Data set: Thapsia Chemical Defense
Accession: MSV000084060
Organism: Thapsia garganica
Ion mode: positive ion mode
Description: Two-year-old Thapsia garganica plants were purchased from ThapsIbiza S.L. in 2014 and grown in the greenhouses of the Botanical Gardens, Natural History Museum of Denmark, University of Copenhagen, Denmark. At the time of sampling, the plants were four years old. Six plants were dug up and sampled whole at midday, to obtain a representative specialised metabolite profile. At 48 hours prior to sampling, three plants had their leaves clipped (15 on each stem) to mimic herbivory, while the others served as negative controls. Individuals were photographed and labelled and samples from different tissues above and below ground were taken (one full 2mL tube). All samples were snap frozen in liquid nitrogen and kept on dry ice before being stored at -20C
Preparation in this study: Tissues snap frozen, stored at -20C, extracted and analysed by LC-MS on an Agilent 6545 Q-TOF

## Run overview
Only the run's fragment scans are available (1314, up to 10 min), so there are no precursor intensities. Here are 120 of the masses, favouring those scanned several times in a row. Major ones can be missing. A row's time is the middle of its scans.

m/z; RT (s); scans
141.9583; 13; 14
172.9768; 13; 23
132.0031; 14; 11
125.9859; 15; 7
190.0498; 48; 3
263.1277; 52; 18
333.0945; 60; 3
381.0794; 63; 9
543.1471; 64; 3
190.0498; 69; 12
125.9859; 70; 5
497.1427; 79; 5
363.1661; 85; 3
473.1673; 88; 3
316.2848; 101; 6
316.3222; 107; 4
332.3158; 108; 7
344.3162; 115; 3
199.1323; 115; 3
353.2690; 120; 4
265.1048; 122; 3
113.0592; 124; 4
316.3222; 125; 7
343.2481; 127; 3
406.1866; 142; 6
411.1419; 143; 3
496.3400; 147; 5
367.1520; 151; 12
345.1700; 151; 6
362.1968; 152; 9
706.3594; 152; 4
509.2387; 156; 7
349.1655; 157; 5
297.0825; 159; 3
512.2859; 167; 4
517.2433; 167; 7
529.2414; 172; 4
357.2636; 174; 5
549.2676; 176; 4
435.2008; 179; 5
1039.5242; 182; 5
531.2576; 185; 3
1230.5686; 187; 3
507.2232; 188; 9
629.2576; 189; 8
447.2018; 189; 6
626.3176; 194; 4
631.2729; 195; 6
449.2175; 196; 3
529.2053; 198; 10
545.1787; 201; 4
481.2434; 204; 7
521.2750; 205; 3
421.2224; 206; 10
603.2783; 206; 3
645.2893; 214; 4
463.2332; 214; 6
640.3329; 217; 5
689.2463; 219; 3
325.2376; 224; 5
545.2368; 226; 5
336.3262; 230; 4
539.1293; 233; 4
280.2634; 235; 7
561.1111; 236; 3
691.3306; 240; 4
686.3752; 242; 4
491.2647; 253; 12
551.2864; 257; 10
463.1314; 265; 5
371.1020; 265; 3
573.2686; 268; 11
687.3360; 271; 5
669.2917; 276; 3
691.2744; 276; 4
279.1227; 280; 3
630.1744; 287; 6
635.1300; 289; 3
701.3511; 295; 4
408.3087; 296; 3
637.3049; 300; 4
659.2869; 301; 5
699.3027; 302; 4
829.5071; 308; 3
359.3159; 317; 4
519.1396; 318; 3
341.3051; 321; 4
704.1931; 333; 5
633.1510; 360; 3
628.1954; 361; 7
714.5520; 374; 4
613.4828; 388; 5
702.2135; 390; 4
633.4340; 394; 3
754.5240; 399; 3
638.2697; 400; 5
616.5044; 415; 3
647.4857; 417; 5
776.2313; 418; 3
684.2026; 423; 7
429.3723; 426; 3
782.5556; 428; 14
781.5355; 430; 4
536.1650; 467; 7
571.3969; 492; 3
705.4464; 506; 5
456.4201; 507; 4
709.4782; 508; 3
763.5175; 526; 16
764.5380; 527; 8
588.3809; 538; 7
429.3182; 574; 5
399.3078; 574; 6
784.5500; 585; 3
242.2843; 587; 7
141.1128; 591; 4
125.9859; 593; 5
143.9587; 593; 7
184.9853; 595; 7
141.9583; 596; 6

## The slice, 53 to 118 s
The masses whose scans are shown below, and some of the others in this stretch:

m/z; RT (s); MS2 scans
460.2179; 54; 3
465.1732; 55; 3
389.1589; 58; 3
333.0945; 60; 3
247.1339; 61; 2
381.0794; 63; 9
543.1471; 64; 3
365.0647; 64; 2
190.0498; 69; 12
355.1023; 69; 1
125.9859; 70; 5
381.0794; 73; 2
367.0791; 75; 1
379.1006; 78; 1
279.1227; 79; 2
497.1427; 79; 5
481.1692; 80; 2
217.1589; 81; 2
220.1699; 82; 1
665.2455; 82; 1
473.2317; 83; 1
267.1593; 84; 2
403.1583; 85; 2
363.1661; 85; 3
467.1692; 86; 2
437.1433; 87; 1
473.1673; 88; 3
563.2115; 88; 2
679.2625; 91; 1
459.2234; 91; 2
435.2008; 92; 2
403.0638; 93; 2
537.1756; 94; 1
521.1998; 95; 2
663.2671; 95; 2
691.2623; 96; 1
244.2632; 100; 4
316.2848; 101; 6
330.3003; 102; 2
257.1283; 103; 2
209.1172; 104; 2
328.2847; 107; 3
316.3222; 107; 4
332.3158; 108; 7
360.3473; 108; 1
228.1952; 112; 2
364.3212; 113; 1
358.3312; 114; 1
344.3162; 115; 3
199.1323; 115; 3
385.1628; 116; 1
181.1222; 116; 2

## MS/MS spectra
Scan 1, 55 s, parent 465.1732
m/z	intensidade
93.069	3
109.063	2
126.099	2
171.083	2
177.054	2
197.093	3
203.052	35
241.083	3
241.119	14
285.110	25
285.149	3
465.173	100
Ion C21H30NaO10+, likely [M+Na]+ of C21H30O10; structure open. (p = 0.94).
Peak assignments: 93.069 C7H9+; 109.063 C5H10NaO+; 177.054 C10H9O3+; 197.093 C12H14NaO+; 203.052 C6H12NaO6+; 241.083 C13H14NaO3+; 241.119 C14H18NaO2+; 285.110 C15H18NaO4+; 285.149 C18H21O3+; 465.173 C21H30NaO10+ precursor

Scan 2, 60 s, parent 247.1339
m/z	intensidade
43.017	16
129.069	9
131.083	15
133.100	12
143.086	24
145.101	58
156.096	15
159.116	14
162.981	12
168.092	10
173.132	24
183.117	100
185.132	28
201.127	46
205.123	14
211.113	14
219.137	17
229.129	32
The ion is C15H19O3+. (p = 1.00).
Peak assignments: 43.017 C2H3O+; 129.069 C10H9+; 133.100 C10H13+; 143.086 C11H11+; 145.101 C11H13+; 159.116 C12H15+ (C3H4O3 lost); 173.132 C13H17+ (C2H2O3 lost); 183.117 C14H15+ (CH2O2 + H2O lost); 185.132 C14H17+ (CH2O3 lost); 201.127 C14H17O+ (CH2O2 lost); 205.123 C13H17O2+ (C2H2O lost); 219.137 C14H19O2+ (CO lost)

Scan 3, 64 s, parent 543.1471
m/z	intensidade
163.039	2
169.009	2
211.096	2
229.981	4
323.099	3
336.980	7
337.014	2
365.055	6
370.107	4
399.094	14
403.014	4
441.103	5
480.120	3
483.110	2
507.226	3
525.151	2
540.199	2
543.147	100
Tentative formulas, best first: C22H27N2O14+, score 0.10. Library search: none.

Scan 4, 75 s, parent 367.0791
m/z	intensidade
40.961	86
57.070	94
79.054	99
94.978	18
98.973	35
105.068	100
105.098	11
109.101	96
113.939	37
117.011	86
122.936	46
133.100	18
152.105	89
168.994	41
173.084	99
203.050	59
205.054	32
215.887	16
Small ions: 109.101 C8H13+, 79.054 C6H7+, 57.070 C4H9+. No formula scored well. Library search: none.

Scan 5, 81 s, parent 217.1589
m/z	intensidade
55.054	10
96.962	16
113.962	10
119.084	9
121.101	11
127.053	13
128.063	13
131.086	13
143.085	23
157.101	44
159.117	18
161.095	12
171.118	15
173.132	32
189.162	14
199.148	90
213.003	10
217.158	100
The ion is C15H21O+. (p = 1.00).
Peak assignments: 55.054 C4H7+; 119.084 C9H11+ (C6H10O lost); 121.101 C9H13+ (C6H8O lost); 128.063 C10H8+•; 131.086 C10H11+ (C5H10O lost); 143.085 C11H11+ (C4H10O lost); 157.101 C12H13+ (C3H8O lost); 159.117 C12H15+ (C3H6O lost); 161.095 C11H13O+ (C4H8 lost); 171.118 C13H15+ (C2H6O lost); 173.132 C13H17+ (C2H4O lost); 199.148 C15H19+ (H2O lost); 217.158 C15H21O+ precursor

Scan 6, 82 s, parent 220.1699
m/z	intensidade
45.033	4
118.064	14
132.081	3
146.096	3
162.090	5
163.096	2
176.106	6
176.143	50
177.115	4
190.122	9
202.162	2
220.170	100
Ion C14H22NO+, likely [M+H]+ of C14H21NO; structure open. (p = 0.96).
Peak assignments: 45.033 C2H5O+; 118.064 C8H8N+; 132.081 C9H10N+ (C5H12O lost); 146.096 C10H12N+ (C4H10O lost); 162.090 C10H12NO+ (C4H10 lost); 176.106 C11H14NO+ (C3H8 lost); 176.143 C12H18N+ (C2H4O lost); 190.122 C12H16NO+ (C2H6 lost); 220.170 C14H22NO+ precursor
Possible structures for C14H21NO [M+H]+ (probability): 0.14 4-(4-butylphenyl)morpholine, CCCCc1ccc(N2CCOCC2)cc1; 0.05 4-[4-(2-methylpropyl)phenyl]morpholine, CC(C)Cc1ccc(N2CCOCC2)cc1; 0.04 4-[3-(2-methylpropyl)phenyl]morpholine, CC(C)Cc1cccc(N2CCOCC2)c1; 0.77 something else

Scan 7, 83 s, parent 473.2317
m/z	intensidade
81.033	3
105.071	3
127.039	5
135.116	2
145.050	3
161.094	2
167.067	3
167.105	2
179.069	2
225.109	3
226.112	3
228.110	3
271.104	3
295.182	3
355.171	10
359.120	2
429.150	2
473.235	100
Small ions: 135.116 C10H15+, 105.071 C8H9+. No formula scored well. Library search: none.

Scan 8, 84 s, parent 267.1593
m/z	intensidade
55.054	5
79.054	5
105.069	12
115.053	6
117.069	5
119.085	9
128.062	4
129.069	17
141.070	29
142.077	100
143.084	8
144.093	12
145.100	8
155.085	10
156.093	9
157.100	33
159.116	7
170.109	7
Ion C15H23O4+, likely [M+H]+ of C15H22O4; structure open. (p = 0.98).
Peak assignments: 55.054 C4H7+; 79.054 C6H7+; 105.069 C8H9+; 117.069 C9H9+; 119.085 C9H11+; 129.069 C10H9+; 141.070 C11H9+; 142.077 C11H10+•; 144.093 C11H12+•; 145.100 C11H13+; 155.085 C12H11+; 157.100 C12H13+; 159.116 C12H15+

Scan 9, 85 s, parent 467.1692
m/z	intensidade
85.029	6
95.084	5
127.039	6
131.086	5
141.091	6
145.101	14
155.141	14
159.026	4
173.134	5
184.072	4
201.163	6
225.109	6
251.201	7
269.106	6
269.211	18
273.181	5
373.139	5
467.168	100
Small ions: 145.101 C11H13+, 141.091 C8H13O2+, 131.086 C10H11+, 85.029 C4H5O2+. No formula scored well. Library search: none.

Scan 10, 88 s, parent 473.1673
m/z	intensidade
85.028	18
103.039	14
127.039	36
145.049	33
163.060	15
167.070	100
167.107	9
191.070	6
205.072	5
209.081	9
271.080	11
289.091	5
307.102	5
Ion C21H29O12+, likely [M+H]+ of C21H28O12; structure open. (p = 0.93). Class: Saccharolipids.
Peak assignments: 85.028 C4H5O2+; 103.039 C4H7O3+; 127.039 C6H7O3+; 145.049 C6H9O4+; 163.060 C6H11O5+; 167.070 C9H11O3+; 167.107 C10H15O2+; 191.070 C11H11O3+; 205.072 C8H13O6+; 209.081 C11H13O4+; 271.080 C12H15O7+; 289.091 C12H17O8+; 307.102 C12H19O9+
Possible structures for C21H28O12 [M+H]+ (probability): 0.08 COc1cc(C(C)=O)ccc1OC1OC(COC(=O)CC(C)(O)CC(=O)O)C(O)C(O)C1O (in silico); 0.03 COc1ccc(C(C)=O)c(OC2OC(COC(=O)CC(C)(O)CC(=O)O)C(O)C(O)C2O)c1 (in silico); 0.89 something else

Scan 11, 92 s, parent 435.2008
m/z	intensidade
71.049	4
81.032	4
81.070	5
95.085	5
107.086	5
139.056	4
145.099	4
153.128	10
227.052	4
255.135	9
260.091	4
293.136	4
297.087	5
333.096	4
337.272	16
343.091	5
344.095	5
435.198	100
Ion formula probably C21H32NaO8+. A better scan would help confirm this. (p = 0.72).
Peak assignments: 71.049 C4H7O+; 81.032 C5H5O+; 81.070 C6H9+; 95.085 C7H11+; 107.086 C8H11+; 153.128 C10H17O+; 227.052 C8H12NaO6+; 255.135 C15H20NaO2+; 333.096 C15H18NaO7+; 435.198 C21H32NaO8+ precursor

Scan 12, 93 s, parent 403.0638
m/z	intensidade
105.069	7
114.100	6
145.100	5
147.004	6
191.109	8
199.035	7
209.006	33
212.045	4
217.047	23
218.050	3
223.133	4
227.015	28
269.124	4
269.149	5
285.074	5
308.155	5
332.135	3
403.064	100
Ion C17H16NaO10+, likely [M+Na]+ of C17H16O10; structure open. A better scan would help confirm this. (p = 0.91).
Peak assignments: 105.069 C8H9+; 145.100 C11H13+; 147.004 C6H4NaO3+; 199.035 C10H8NaO3+; 209.006 C7H6NaO6+; 217.047 C10H10NaO4+; 227.015 C7H8NaO7+; 403.064 C17H16NaO10+ precursor

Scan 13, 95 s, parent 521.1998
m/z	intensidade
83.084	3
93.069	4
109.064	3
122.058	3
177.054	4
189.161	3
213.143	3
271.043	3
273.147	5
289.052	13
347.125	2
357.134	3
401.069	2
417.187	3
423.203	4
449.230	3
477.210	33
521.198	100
Ion formula probably C24H34NaO11+. (p = 0.83).
Peak assignments: 93.069 C7H9+; 109.064 C7H9O+; 177.054 C10H9O3+; 289.052 C9H14NaO9+; 347.125 C22H19O4+; 417.187 C21H30NaO7+; 423.203 C22H31O8+ (C2H3NaO3 lost); 477.210 C23H34NaO9+ (CO2 lost); 521.198 C24H34NaO11+ precursor

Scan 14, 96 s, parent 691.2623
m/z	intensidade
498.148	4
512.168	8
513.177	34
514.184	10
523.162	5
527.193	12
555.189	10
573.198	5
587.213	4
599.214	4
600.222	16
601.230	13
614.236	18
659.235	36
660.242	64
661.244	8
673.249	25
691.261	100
Neutral losses: H2O to 673.249, CH4O to 659.235. Tentative formulas, best first: C38H40N2NaO9+, score 0.80. If right, neutral C38H40N2O9, [M+Na]+. Under C38H40N2NaO9+: fragment formulas: 673.249 C38H38N2NaO8+, 659.235 C37H36N2NaO8+, 527.193 C32H28N2NaO4+, 513.177 C31H26N2NaO4+, 498.148 C27H25NNaO7+. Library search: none.

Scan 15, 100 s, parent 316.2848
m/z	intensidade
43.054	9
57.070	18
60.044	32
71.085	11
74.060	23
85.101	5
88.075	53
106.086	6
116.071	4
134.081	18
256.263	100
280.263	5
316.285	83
Ion C18H38NO3+, likely [M+H]+ of C18H37NO3; structure open. (p = 0.80).
Peak assignments: 43.054 C3H7+; 57.070 C4H9+; 60.044 C2H6NO+; 71.085 C5H11+; 74.060 C3H8NO+; 85.101 C6H13+; 88.075 C4H10NO+; 106.086 C4H12NO2+; 116.071 C5H10NO2+; 134.081 C5H12NO3+; 256.263 C16H34NO+ (C2H4O2 lost); 280.263 C18H34NO+ (2 H2O lost); 316.285 C18H38NO3+ precursor

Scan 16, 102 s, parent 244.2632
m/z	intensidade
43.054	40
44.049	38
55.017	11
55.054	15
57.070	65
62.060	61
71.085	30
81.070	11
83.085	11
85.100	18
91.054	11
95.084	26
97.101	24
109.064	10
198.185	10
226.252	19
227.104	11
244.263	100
Ion C15H34NO+, likely [M+H]+ of C15H33NO; structure open. (p = 0.92). Class: Organonitrogen compounds.
Peak assignments: 43.054 C3H7+; 44.049 C2H6N+; 55.054 C4H7+; 57.070 C4H9+; 62.060 C2H8NO+; 71.085 C5H11+; 81.070 C6H9+; 83.085 C6H11+; 85.100 C6H13+; 97.101 C7H13+; 226.252 C15H32N+ (H2O lost); 244.263 C15H34NO+ precursor
Possible structures for C15H33NO [M+H]+ (probability): 0.19 2-(tridecan-2-ylamino)ethanol, CCCCCCCCCCCC(C)NCCO; 0.81 something else

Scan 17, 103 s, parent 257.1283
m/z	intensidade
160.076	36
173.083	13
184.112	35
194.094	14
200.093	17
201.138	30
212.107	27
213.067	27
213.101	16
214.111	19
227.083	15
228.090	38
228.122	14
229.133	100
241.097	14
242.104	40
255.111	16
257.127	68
Ion formula probably C15H17N2O2+. (p = 0.86).
Peak assignments: 160.076 C10H10NO+ (C5H7NO lost); 173.083 C11H11NO+•; 184.112 C13H14N+ (C2H3NO2 lost); 200.093 C12H12N2O+•; 201.138 C13H17N2+ (C2O2 lost); 212.107 C14H14NO+ (CH3NO lost); 213.101 C13H13N2O+ (C2H4O lost); 214.111 C13H14N2O+•; 228.090 C13H12N2O2+•; 229.133 C14H17N2O+ (CO lost); 241.097 C14H13N2O2+ (CH4 lost); 242.104 C14H14N2O2+•; 257.127 C15H17N2O2+ precursor

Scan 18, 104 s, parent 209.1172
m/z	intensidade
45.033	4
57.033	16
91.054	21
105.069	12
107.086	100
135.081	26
The ion is C12H17O3+. (p = 1.00).
Peak assignments: 45.033 C2H5O+; 57.033 C3H5O+; 91.054 C7H7+; 105.069 C8H9+; 107.086 C8H11+; 135.081 C9H11O+ (C3H6O2 lost)

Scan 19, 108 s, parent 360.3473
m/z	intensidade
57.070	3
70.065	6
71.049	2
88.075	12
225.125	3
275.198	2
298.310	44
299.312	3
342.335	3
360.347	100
Ion C21H46NO3+, likely [M+H]+ of C21H45NO3; structure open. (p = 0.81).
Peak assignments: 57.070 C4H9+; 70.065 C4H8N+; 71.049 C4H7O+; 88.075 C4H10NO+; 298.310 C19H40NO+ (C2H6O2 lost); 342.335 C21H44NO2+ (H2O lost); 360.347 C21H46NO3+ precursor
Possible structures for C21H45NO3 [M+H]+ (probability): 0.21 CCCCCCCCCCCCCCCN(CCO)CCOCCO (in silico); 0.79 something else

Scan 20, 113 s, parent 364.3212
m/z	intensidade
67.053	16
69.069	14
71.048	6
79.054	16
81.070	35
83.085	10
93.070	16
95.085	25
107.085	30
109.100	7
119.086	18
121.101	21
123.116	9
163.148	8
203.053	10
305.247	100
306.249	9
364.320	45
Ion C23H42NO2+, likely [M]+ of C23H42NO2; structure open. (p = 0.83).
Peak assignments: 67.053 C5H7+; 69.069 C5H9+; 71.048 C4H7O+; 79.054 C6H7+; 81.070 C6H9+; 83.085 C6H11+; 93.070 C7H9+; 95.085 C7H11+; 107.085 C8H11+; 109.100 C8H13+; 119.086 C9H11+; 121.101 C9H13+; 123.116 C9H15+; 163.148 C12H19+; 305.247 C20H33O2+ (C3H9N lost); 364.320 C23H42NO2+ precursor

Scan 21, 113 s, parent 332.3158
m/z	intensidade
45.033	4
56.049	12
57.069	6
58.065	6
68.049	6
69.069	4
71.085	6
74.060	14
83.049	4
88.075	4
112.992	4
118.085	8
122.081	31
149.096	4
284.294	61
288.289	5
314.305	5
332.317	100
Ion C19H42NO3+, likely [M+H]+ of C19H41NO3; structure open. (p = 0.84).
Peak assignments: 45.033 C2H5O+; 56.049 C3H6N+; 57.069 C4H9+; 58.065 C3H8N+; 68.049 C4H6N+; 69.069 C5H9+; 71.085 C5H11+; 74.060 C3H8NO+; 83.049 C5H7O+; 88.075 C4H10NO+; 118.085 C5H12NO2+; 122.081 C4H12NO3+; 284.294 C18H38NO+ (CH4O2 lost); 288.289 C17H38NO2+ (C2H4O lost); 314.305 C19H40NO2+ (H2O lost); 332.317 C19H42NO3+ precursor
Possible structures for C19H41NO3 [M+H]+ (probability): 0.19 CCCCCCCCCCCCCCC[N+]([O-])(CCO)CCO (in silico); 0.81 something else

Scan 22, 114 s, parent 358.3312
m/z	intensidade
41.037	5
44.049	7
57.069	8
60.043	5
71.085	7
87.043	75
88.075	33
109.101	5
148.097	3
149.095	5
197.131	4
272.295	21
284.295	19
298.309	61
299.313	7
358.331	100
Ion formula probably C21H44NO3+. (p = 0.52).
Peak assignments: 41.037 C3H5+; 44.049 C2H6N+; 57.069 C4H9+; 71.085 C5H11+; 87.043 C4H7O2+; 88.075 C4H10NO+; 109.101 C8H13+; 148.097 C6H14NO3+; 149.095 C10H13O+; 272.295 C17H38NO+ (C4H6O2 lost); 284.295 C18H38NO+ (C3H6O2 lost); 298.309 C19H40NO+ (C2H4O2 lost); 358.331 C21H44NO3+ precursor
Possible structures for C21H43NO3 [M+H]+ (probability): 0.10 CCCCCCCCCCCCCCCN(CCO)CCOC(C)=O (in silico); 0.90 something else

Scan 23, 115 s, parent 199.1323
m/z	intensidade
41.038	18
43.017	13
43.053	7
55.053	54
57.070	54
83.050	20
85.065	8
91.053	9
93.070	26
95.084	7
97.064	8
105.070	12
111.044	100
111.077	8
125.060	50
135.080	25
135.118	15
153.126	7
The ion is C11H19O3+. (p = 1.00).
Peak assignments: 41.038 C3H5+; 43.017 C2H3O+; 43.053 C3H7+; 55.053 C4H7+; 57.070 C4H9+; 85.065 C5H9O+; 91.053 C7H7+; 93.070 C7H9+; 97.064 C6H9O+; 105.070 C8H9+; 111.044 C6H7O2+ (C5H12O lost); 125.060 C7H9O2+ (C4H10O lost); 135.080 C9H11O+; 153.126 C10H17O+ (CH2O2 lost)

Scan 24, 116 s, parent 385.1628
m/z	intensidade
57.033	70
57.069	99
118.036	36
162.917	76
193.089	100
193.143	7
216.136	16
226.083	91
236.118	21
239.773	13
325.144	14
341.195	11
Ion formula probably C20H26NaO6+. A better scan would help confirm this. (p = 0.87).
Peak assignments: 57.033 C3H5O+; 57.069 C4H9+; 193.143 C9H21O4+; 226.083 C11H14O5+•; 325.144 C20H21O4+

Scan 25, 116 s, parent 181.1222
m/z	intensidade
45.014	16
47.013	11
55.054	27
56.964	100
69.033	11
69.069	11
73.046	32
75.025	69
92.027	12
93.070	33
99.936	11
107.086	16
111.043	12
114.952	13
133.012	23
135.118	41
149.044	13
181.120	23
Ion C11H17O2+, likely [M+H]+ of C11H16O2; structure open. Much of the strong signal is not assigned to this ion.

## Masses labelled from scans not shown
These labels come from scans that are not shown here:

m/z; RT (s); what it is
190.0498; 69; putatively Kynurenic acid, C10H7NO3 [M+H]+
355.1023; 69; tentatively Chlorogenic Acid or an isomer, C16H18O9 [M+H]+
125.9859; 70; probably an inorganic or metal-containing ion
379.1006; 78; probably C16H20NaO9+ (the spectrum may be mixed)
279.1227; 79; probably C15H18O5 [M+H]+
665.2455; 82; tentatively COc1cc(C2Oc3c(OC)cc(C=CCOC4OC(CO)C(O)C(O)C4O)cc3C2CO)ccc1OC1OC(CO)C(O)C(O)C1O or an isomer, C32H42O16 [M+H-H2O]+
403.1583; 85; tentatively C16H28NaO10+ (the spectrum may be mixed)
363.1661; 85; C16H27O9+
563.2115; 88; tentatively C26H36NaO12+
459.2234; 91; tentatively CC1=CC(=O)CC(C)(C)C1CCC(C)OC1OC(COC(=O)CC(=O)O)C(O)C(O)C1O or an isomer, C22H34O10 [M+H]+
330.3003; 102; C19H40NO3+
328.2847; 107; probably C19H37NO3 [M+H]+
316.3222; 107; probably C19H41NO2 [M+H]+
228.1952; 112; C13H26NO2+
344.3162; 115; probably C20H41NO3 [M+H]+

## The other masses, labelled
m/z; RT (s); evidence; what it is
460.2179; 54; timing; probably [M+NH4]+ of the molecule that gives 465.1732 (C21H30O10)
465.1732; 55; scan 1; probably C21H30O10 [M+Na]+
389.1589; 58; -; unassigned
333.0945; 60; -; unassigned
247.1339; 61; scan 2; C15H19O3+
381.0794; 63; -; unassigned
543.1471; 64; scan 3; unassigned
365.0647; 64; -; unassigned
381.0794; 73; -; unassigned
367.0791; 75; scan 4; unassigned
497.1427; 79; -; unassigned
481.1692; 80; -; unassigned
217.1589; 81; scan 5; C15H21O+
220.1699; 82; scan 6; probably C14H21NO [M+H]+
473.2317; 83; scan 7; unassigned
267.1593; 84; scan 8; probably C15H22O4 [M+H]+
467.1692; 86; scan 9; unassigned
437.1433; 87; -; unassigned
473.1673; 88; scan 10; probably C21H28O12 [M+H]+
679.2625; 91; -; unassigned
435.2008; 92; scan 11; tentatively C21H32NaO8+
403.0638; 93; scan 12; probably C17H16O10 [M+Na]+
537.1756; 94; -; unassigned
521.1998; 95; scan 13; tentatively C24H34NaO11+
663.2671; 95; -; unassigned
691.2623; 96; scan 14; unassigned
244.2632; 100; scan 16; probably C15H33NO [M+H]+
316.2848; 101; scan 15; probably C18H37NO3 [M+H]+
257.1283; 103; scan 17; tentatively C15H17N2O2+
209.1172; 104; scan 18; C12H17O3+
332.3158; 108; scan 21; probably C19H41NO3 [M+H]+
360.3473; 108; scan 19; probably C21H45NO3 [M+H]+
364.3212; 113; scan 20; probably C23H42NO2 [M]+
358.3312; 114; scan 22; tentatively C21H44NO3+
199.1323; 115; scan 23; C11H19O3+
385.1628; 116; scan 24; tentatively C20H26NaO6+
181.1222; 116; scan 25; probably C11H16O2 [M+H]+ (the spectrum may be mixed)

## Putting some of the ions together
- At 55 s, 2 masses probably come from one molecule, C21H30O10: 465.1732 [M+Na]+ and 460.2179 [M+NH4]+.